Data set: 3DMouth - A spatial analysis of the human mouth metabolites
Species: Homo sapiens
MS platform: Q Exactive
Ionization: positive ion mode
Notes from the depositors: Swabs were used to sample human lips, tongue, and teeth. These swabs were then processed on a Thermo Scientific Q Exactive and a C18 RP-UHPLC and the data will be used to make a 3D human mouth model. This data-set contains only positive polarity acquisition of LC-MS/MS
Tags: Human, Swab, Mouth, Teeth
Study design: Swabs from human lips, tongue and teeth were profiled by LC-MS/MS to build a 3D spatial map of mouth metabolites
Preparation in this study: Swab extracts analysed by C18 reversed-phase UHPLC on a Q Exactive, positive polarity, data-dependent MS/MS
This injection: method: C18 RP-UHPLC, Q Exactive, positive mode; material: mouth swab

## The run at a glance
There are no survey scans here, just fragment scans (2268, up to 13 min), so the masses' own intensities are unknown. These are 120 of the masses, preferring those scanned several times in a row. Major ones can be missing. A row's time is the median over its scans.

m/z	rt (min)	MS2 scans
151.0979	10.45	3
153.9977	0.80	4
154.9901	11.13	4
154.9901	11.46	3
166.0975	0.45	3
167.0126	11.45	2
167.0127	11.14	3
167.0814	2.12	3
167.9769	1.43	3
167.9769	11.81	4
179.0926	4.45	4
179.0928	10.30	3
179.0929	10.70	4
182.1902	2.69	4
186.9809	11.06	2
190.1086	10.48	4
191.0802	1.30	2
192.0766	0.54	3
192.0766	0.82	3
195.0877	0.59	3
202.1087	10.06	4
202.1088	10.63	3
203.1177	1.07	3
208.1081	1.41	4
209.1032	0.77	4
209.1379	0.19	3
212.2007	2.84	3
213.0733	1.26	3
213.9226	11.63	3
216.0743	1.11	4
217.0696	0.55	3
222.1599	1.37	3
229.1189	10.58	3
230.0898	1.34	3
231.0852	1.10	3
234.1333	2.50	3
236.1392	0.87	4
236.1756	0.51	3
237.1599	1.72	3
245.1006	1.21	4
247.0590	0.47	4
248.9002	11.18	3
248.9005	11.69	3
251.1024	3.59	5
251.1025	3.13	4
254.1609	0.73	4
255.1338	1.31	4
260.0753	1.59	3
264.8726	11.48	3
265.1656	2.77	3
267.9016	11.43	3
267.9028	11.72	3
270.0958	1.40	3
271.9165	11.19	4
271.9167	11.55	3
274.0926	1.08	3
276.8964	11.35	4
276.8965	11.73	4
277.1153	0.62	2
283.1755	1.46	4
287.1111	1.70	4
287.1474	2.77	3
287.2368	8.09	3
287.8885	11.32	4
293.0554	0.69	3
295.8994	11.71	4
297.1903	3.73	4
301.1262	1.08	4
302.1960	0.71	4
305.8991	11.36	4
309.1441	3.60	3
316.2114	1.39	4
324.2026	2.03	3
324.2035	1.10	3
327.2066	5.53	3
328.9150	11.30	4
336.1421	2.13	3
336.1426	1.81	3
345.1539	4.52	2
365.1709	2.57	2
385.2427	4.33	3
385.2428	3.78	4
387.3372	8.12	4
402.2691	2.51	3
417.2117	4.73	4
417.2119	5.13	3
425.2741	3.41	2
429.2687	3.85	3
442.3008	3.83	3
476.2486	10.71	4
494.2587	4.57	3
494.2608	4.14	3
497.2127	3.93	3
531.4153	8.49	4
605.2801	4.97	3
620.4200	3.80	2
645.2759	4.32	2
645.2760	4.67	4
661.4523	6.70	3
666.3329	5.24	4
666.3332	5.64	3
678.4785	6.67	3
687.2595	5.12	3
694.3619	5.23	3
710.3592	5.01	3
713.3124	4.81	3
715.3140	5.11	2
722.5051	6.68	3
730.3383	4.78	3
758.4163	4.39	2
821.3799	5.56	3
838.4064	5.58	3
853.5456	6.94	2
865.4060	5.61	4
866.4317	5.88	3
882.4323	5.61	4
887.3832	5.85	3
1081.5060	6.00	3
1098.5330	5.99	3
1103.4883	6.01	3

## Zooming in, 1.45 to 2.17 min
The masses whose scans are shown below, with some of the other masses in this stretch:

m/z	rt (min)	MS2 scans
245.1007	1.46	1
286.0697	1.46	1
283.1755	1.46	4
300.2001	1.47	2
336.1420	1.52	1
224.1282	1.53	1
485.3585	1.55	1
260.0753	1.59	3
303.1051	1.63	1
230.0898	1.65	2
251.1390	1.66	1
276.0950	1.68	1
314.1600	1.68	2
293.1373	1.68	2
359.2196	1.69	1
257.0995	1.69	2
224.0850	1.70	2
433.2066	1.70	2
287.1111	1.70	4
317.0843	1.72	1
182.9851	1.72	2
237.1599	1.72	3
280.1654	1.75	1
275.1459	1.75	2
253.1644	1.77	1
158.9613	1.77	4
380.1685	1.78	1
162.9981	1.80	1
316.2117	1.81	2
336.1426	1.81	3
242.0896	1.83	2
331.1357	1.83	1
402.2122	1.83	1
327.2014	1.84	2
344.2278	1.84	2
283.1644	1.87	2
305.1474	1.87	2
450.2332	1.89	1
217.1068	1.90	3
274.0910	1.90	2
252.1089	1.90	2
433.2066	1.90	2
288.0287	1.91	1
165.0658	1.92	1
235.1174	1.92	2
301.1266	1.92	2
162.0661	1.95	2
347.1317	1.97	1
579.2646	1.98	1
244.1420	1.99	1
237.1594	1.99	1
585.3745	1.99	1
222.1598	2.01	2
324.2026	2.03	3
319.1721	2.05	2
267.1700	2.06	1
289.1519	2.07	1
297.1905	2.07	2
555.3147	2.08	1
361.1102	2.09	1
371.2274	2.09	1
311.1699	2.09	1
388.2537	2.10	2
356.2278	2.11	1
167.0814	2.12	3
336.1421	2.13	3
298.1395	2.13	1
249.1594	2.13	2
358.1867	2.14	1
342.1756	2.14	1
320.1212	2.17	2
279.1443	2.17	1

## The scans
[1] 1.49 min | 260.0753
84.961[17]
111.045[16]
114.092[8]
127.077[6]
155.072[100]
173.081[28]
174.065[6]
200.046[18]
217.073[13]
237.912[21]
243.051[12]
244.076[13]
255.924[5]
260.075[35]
Ion formula probably C9H11N5NaO3+. This scan alone may not settle the call. Some main peaks are unassigned, so the spectrum may be mixed.

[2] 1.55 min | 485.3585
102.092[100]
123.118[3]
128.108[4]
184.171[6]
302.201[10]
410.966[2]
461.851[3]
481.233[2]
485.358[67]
[M+H]+ of C26H48N2O6, probably CC1(C)CC(OC(=O)CCC(=O)OC2CC(C)(C)N(CCO)C(C)(C)C2)CC(C)(C)N1CCO.
Chance of each structure for C26H48N2O6 [M+H]+: 0.72 CC1(C)CC(OC(=O)CCC(=O)OC2CC(C)(C)N(CCO)C(C)(C)C2)CC(C)(C)N1CCO; 0.04 CCON1C(C)(C)CC(OC(=O)CCC(=O)OC2CC(C)(C)N(OCC)C(C)(C)C2)CC1(C)C; 0.24 not listed
Peak formulas, by exact mass: 102.092 = C5H12NO+; 184.171 = C11H22NO+ from *C1CC(C)(C)N(CCO)C(C)(C)C1; 485.358 = C26H49N2O6+ precursor

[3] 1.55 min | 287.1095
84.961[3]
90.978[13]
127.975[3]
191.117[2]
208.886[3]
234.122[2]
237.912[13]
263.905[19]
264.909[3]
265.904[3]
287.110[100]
Likely inorganic or metal-containing ion.

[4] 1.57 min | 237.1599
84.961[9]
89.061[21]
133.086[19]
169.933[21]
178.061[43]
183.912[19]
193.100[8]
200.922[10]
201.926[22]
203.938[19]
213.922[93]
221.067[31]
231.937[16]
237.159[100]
Ion formula probably C13H21N2O2+. The call may need more than this one scan. Some main peaks are unassigned, so the spectrum may be mixed.

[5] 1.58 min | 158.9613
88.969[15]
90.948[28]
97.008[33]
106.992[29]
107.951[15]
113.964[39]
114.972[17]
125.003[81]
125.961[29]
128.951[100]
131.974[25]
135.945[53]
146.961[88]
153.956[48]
Likely salt cluster ion.

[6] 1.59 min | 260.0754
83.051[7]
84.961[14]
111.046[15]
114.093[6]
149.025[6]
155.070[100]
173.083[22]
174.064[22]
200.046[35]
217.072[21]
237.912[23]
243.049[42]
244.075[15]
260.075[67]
Ion C9H11N5NaO3+, likely [M+Na]+ of C9H11N5O3; structure open. This scan alone may not settle the call.
Peak formulas, by exact mass: 83.051 = C5H7O+; 111.046 = C6H7O2+; 173.083 = C9H9N4+; 243.049 = C9H8N4NaO3+; 260.075 = C9H11N5NaO3+ precursor

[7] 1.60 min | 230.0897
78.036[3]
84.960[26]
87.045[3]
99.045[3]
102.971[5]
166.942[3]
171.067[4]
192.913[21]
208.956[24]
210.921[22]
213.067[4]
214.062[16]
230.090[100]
Ion formula C10H13N3NaO2+; adduct and structure open. Another ion of the same compound would help confirm this.

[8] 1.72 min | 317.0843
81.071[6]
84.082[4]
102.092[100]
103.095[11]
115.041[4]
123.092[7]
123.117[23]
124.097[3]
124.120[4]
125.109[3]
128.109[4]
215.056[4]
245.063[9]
Small ions: 81.071 C6H9+.

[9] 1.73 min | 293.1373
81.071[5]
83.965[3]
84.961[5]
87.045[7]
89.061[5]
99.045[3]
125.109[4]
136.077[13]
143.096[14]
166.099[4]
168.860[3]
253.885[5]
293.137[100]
Ion formula probably C15H18N4NaO+. Another ion of the same compound would help confirm this.

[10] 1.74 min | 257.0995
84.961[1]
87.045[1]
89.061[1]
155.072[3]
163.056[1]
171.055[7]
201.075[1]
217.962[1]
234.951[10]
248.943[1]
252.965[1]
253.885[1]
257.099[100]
Ion formula probably C10H18NaO6+. Another ion of the same compound would help confirm this.

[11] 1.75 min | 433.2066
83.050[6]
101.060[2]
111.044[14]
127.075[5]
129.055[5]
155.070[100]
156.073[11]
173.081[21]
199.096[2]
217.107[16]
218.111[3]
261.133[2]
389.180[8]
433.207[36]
Tentatively 1,4,7,14,17,20-hexaoxacyclohexacosane-8,13,21,26-tetrone, O=C1CCCCC(=O)OCCOCCOC(=O)CCCCC(=O)OCCOCCO1 (C20H32O10, [M+H]+). Class: Carboxylic acids and derivatives.
Chance of each structure for C20H32O10 [M+H]+: 0.67 1,4,7,14,17,20-hexaoxacyclohexacosane-8,13,21,26-tetrone, O=C1CCCCC(=O)OCCOCCOC(=O)CCCCC(=O)OCCOCCO1; 0.33 not listed
Peak formulas, by exact mass: 83.050 = C5H7O+; 111.044 = C6H7O2+; 127.075 = C7H11O2+; 129.055 = C6H9O3+; 173.081 = C8H13O4+; 217.107 = C10H17O5+; 389.180 = C18H29O9+; 433.207 = C20H33O10+ precursor

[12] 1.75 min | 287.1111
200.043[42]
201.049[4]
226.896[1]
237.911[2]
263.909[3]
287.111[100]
Ion C12H16N4NaO3+, likely [M+Na]+ of C12H16N4O3; structure open. Another ion of the same compound would help confirm this.
Peak formulas, by exact mass: 200.043 = C8H7N3NaO2+; 287.111 = C12H16N4NaO3+ precursor

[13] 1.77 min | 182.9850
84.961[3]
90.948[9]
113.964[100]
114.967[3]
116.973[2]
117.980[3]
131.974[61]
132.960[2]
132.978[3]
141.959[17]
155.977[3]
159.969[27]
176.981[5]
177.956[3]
Likely inorganic or metal-containing ion.

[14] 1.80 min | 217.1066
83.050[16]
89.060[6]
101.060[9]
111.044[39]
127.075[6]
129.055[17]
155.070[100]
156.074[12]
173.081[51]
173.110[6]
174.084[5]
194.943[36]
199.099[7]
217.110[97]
Ion formula probably C10H17O5+.
Peak formulas, by exact mass: 83.050 = C5H7O+; 89.060 = C4H9O2+; 101.060 = C5H9O2+; 111.044 = C6H7O2+; 127.075 = C7H11O2+; 129.055 = C6H9O3+; 173.081 = C8H13O4+; 217.110 = C10H17O5+ precursor

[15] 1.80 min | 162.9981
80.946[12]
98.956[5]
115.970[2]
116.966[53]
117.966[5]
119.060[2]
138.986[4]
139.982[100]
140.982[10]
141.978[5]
Likely inorganic or metal-containing ion.

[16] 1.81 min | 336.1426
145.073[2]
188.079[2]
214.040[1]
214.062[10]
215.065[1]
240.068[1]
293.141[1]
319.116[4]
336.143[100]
Ion C16H19N5NaO2+, likely [M+Na]+ of C16H19N5O2; structure open.
Peak formulas, by exact mass: 188.079 = C8H11N3NaO+; 319.116 = C16H16N4NaO2+; 336.143 = C16H19N5NaO2+ precursor

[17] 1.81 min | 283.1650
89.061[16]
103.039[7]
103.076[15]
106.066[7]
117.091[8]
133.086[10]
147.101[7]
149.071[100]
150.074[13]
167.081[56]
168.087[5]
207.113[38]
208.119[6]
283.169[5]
Ion formula probably C14H23N2O4+.
Peak formulas, by exact mass: 103.039 = C4H7O3+; 103.076 = C5H11O2+; 106.066 = C7H8N+; 117.091 = C6H13O2+; 147.101 = C7H15O3+; 149.071 = C8H9N2O+; 167.081 = C8H11N2O2+; 207.113 = C11H15N2O2+; 283.169 = C14H23N2O4+ precursor

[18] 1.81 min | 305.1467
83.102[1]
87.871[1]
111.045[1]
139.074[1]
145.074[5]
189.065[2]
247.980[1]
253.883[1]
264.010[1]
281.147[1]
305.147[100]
Ion formula probably C14H22N2NaO4+.
Peak formulas, by exact mass: 111.045 = C6H7O2+; 139.074 = C6H12NaO2+; 145.074 = C7H10N2Na+; 189.065 = C8H10N2NaO2+; 305.147 = C14H22N2NaO4+ precursor

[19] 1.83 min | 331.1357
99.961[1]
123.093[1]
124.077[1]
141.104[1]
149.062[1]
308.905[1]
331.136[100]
Ion formula C13H24NaO8+; adduct and structure open. Another ion of the same compound would help confirm this.

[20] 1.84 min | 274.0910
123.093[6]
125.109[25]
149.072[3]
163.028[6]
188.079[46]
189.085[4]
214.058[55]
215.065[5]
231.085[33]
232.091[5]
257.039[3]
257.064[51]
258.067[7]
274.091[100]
Ion formula probably C10H13N5NaO3+.
Peak formulas, by exact mass: 123.093 = C7H11N2+; 125.109 = C7H13N2+; 149.072 = C8H9N2O+; 214.058 = C9H9N3NaO2+; 231.085 = C9H12N4NaO2+; 257.064 = C10H10N4NaO3+; 274.091 = C10H13N5NaO3+ precursor

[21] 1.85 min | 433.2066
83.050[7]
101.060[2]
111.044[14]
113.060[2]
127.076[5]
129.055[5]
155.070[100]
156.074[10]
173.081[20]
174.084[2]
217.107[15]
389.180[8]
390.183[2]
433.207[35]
Tentatively 1,4,7,14,17,20-hexaoxacyclohexacosane-8,13,21,26-tetrone, O=C1CCCCC(=O)OCCOCCOC(=O)CCCCC(=O)OCCOCCO1 (C20H32O10, [M+H]+).
Chance of each structure for C20H32O10 [M+H]+: 0.67 1,4,7,14,17,20-hexaoxacyclohexacosane-8,13,21,26-tetrone, O=C1CCCCC(=O)OCCOCCOC(=O)CCCCC(=O)OCCOCCO1; 0.33 not listed
Peak formulas, by exact mass: 83.050 = C5H7O+; 111.044 = C6H7O2+; 127.076 = C7H11O2+; 129.055 = C6H9O3+; 173.081 = C8H13O4+; 217.107 = C10H17O5+; 389.180 = C18H29O9+; 433.207 = C20H33O10+ precursor

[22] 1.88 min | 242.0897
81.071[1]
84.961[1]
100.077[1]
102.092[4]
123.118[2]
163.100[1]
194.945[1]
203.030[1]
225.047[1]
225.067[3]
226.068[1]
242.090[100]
Ion formula C11H13N3NaO2+; adduct and structure open. Another ion of the same compound would help confirm this.

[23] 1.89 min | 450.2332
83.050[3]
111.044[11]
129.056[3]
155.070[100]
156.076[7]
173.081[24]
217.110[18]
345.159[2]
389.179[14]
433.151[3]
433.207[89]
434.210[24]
[M+NH4]+ of C20H32O10, probably 1,4,7,14,17,20-hexaoxacyclohexacosane-8,13,21,26-tetrone, O=C1CCCCC(=O)OCCOCCOC(=O)CCCCC(=O)OCCOCCO1. Class: Carboxylic acids and derivatives.
Chance of each structure for C20H32O10 [M+NH4]+: 0.73 1,4,7,14,17,20-hexaoxacyclohexacosane-8,13,21,26-tetrone, O=C1CCCCC(=O)OCCOCCOC(=O)CCCCC(=O)OCCOCCO1; 0.27 not listed
Peak formulas, by exact mass: 111.044 = C6H7O2+; 173.081 = C8H13O4+; 389.179 = C18H29O9+; 433.207 = C20H33O10+

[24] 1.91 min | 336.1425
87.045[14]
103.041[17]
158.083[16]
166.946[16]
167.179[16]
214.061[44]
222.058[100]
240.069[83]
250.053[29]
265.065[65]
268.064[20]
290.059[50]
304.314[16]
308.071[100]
Small ions: 87.045 C4H7O2+.

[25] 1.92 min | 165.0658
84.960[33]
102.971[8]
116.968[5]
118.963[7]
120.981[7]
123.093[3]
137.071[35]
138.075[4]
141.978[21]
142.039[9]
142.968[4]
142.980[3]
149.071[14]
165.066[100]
Ion formula probably C8H9N2O2+.

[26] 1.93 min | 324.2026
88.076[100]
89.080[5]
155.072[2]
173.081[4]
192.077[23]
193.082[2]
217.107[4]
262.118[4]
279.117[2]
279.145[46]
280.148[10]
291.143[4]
Tentative formulas, best first: C14H30NO7+, score 0.32. Losses from the precursor: C2H7N to 279.145. Small ions: 88.076 C4H10NO+.

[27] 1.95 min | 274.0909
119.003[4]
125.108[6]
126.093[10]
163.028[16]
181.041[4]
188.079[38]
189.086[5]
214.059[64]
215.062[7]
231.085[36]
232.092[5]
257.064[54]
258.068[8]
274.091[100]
Ion formula probably C10H13N5NaO3+.
Peak formulas, by exact mass: 125.108 = C7H13N2+; 126.093 = C7H12NO+; 214.059 = C9H9N3NaO2+; 231.085 = C9H12N4NaO2+; 257.064 = C10H10N4NaO3+; 274.091 = C10H13N5NaO3+ precursor

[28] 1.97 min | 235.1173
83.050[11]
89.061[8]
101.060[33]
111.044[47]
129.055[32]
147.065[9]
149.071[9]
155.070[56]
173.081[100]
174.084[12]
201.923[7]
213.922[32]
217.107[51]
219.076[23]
[M+H]+ of C10H18O6; a weak lead is 6-[2-(2-hydroxyethoxy)ethoxy]-6-oxohexanoic acid, O=C(O)CCCCC(=O)OCCOCCO or something close to it.
Chance of each structure for C10H18O6 [M+H]+: 0.50 6-[2-(2-hydroxyethoxy)ethoxy]-6-oxohexanoic acid, O=C(O)CCCCC(=O)OCCOCCO; 0.18 bis(2-hydroxyethyl) hexanedioate, O=C(CCCCC(=O)OCCO)OCCO; 0.32 not listed
Peak formulas, by exact mass: 83.050 = C5H7O+; 89.061 = C4H9O2+; 101.060 = C5H9O2+; 111.044 = C6H7O2+; 129.055 = C6H9O3+; 147.065 = C6H11O4+; 173.081 = C8H13O4+; 217.107 = C10H17O5+

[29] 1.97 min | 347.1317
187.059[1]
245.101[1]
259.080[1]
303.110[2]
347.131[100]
Ion C13H24NaO9+, likely [M+Na]+ of C13H24O9; structure open. Another ion of the same compound would help confirm this.

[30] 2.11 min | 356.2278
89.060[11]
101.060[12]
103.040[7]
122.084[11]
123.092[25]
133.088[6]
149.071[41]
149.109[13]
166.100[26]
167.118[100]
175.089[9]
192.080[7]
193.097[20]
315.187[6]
Ion formula probably C15H34NO8+. The call may need more than this one scan. Some main peaks are unassigned, so the spectrum may be mixed.

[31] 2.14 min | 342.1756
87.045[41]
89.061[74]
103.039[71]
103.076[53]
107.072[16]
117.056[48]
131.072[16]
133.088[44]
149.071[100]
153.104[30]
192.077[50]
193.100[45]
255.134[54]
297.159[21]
Ion formula probably C13H28NO9+. This scan alone may not settle the call.
Peak formulas, by exact mass: 87.045 = C4H7O2+; 89.061 = C4H9O2+; 103.039 = C4H7O3+; 103.076 = C5H11O2+; 107.072 = C4H11O3+; 117.056 = C5H9O3+; 131.072 = C6H11O3+

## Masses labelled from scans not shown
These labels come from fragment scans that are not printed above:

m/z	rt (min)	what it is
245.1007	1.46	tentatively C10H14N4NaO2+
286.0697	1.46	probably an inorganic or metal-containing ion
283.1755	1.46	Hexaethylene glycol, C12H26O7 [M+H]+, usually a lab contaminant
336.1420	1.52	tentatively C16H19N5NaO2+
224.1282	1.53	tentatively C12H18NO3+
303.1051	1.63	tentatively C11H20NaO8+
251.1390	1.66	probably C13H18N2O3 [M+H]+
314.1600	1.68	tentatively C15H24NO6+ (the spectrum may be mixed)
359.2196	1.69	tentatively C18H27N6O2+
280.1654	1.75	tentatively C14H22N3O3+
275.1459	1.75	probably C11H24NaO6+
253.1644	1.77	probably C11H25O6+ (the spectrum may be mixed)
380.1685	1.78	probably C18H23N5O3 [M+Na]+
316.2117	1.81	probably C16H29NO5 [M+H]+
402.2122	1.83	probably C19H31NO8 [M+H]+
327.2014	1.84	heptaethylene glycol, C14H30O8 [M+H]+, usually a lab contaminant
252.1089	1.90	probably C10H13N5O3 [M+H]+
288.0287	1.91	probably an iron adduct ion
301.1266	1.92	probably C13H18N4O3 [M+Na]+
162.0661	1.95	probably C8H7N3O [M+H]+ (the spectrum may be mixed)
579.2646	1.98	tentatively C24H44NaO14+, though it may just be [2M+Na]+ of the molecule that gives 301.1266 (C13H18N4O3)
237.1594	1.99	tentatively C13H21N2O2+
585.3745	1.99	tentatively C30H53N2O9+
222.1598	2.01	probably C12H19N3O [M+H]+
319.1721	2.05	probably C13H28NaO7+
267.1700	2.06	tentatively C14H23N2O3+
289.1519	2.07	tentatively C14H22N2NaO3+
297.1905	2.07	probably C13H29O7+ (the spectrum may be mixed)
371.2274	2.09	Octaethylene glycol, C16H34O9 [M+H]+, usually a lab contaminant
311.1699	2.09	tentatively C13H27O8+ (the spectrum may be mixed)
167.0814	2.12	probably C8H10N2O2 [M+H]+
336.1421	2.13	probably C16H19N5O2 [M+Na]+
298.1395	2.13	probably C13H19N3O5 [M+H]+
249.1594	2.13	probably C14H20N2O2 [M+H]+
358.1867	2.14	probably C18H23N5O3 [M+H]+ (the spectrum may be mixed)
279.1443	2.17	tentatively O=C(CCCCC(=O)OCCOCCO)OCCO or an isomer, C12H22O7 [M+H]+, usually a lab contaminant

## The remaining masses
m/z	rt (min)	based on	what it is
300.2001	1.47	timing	probably [M+NH4]+ of the molecule that gives 283.1755 (Hexaethylene glycol), usually a lab contaminant
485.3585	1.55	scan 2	likely CC1(C)CC(OC(=O)CCC(=O)OC2CC(C)(C)N(CCO)C(C)(C)C2)CC(C)(C)N1CCO, C26H48N2O6 [M+H]+, usually a lab contaminant
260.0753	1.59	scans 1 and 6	probably C9H11N5O3 [M+Na]+
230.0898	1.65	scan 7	probably C10H13N3NaO2+
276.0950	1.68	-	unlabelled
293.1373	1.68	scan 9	tentatively C15H18N4NaO+
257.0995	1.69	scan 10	tentatively C10H18NaO6+
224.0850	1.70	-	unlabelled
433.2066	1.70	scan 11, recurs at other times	tentatively 1,4,7,14,17,20-hexaoxacyclohexacosane-8,13,21,26-tetrone, C20H32O10 [M+H]+, usually a lab contaminant (perhaps background, or a peak's tail)
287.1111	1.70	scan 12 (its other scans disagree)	probably C12H16N4O3 [M+Na]+
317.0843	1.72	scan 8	unlabelled
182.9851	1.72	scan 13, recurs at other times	probably an inorganic or metal-containing ion (perhaps background, or a peak's tail)
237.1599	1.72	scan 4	tentatively C13H21N2O2+ (the spectrum may be mixed)
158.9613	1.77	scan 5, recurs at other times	probably a salt cluster ion (perhaps background, or a peak's tail)
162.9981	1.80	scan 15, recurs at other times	probably an inorganic or metal-containing ion (perhaps background, or a peak's tail)
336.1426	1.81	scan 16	probably C16H19N5O2 [M+Na]+
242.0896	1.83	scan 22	probably C11H13N3NaO2+
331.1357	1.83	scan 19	probably C13H24NaO8+
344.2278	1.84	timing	probably [M+NH4]+ of the molecule that gives 327.2014 (heptaethylene glycol), usually a lab contaminant
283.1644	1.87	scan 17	tentatively C14H23N2O4+
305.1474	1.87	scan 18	tentatively C14H22N2NaO4+
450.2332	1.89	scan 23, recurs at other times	likely 1,4,7,14,17,20-hexaoxacyclohexacosane-8,13,21,26-tetrone, C20H32O10 [M+NH4]+, usually a lab contaminant (perhaps background, or a peak's tail)
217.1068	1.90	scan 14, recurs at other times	tentatively C10H17O5+ (perhaps background, or a peak's tail)
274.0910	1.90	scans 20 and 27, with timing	probably [M+Na]+ of the molecule that gives 252.1089 (C10H13N5O3)
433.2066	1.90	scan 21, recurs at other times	tentatively 1,4,7,14,17,20-hexaoxacyclohexacosane-8,13,21,26-tetrone, C20H32O10 [M+H]+, usually a lab contaminant (perhaps background, or a peak's tail)
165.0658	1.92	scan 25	tentatively C8H9N2O2+
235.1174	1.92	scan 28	tentatively 6-[2-(2-hydroxyethoxy)ethoxy]-6-oxohexanoic acid or an isomer, C10H18O6 [M+H]+, usually a lab contaminant
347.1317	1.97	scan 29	probably C13H24O9 [M+Na]+
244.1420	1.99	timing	probably [M+Na]+ of the molecule that gives 222.1598 (C12H19N3O)
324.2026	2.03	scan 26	unlabelled
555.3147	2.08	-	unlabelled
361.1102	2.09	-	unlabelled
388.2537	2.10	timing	probably [M+NH4]+ of the molecule that gives 371.2274 (Octaethylene glycol), usually a lab contaminant
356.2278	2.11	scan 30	tentatively C15H34NO8+ (the spectrum may be mixed)
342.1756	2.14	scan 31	tentatively C13H28NO9+
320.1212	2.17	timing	probably [M+Na]+ of the molecule that gives 298.1395 (C13H19N3O5)

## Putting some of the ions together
- At 1.46 min, 2 masses probably come from one molecule, Hexaethylene glycol (C12H26O7), usually a lab contaminant: 283.1755 [M+H]+ and 300.2001 [M+NH4]+.
- At 1.84 min, 2 masses probably come from one molecule, heptaethylene glycol (C14H30O8), usually a lab contaminant: 327.2014 [M+H]+ and 344.2278 [M+NH4]+.
- At 1.90 min, 2 masses probably come from one molecule, C10H13N5O3: 252.1089 [M+H]+ and 274.0910 [M+Na]+.
- At 2.01 min, 2 masses probably come from one molecule, C12H19N3O: 222.1598 [M+H]+ and 244.1420 [M+Na]+.
- At 2.09 min, 2 masses probably come from one molecule, Octaethylene glycol (C16H34O9), usually a lab contaminant: 371.2274 [M+H]+ and 388.2537 [M+NH4]+.
- At 2.13 min, 2 masses probably come from one molecule, C13H19N3O5: 298.1395 [M+H]+ and 320.1212 [M+Na]+.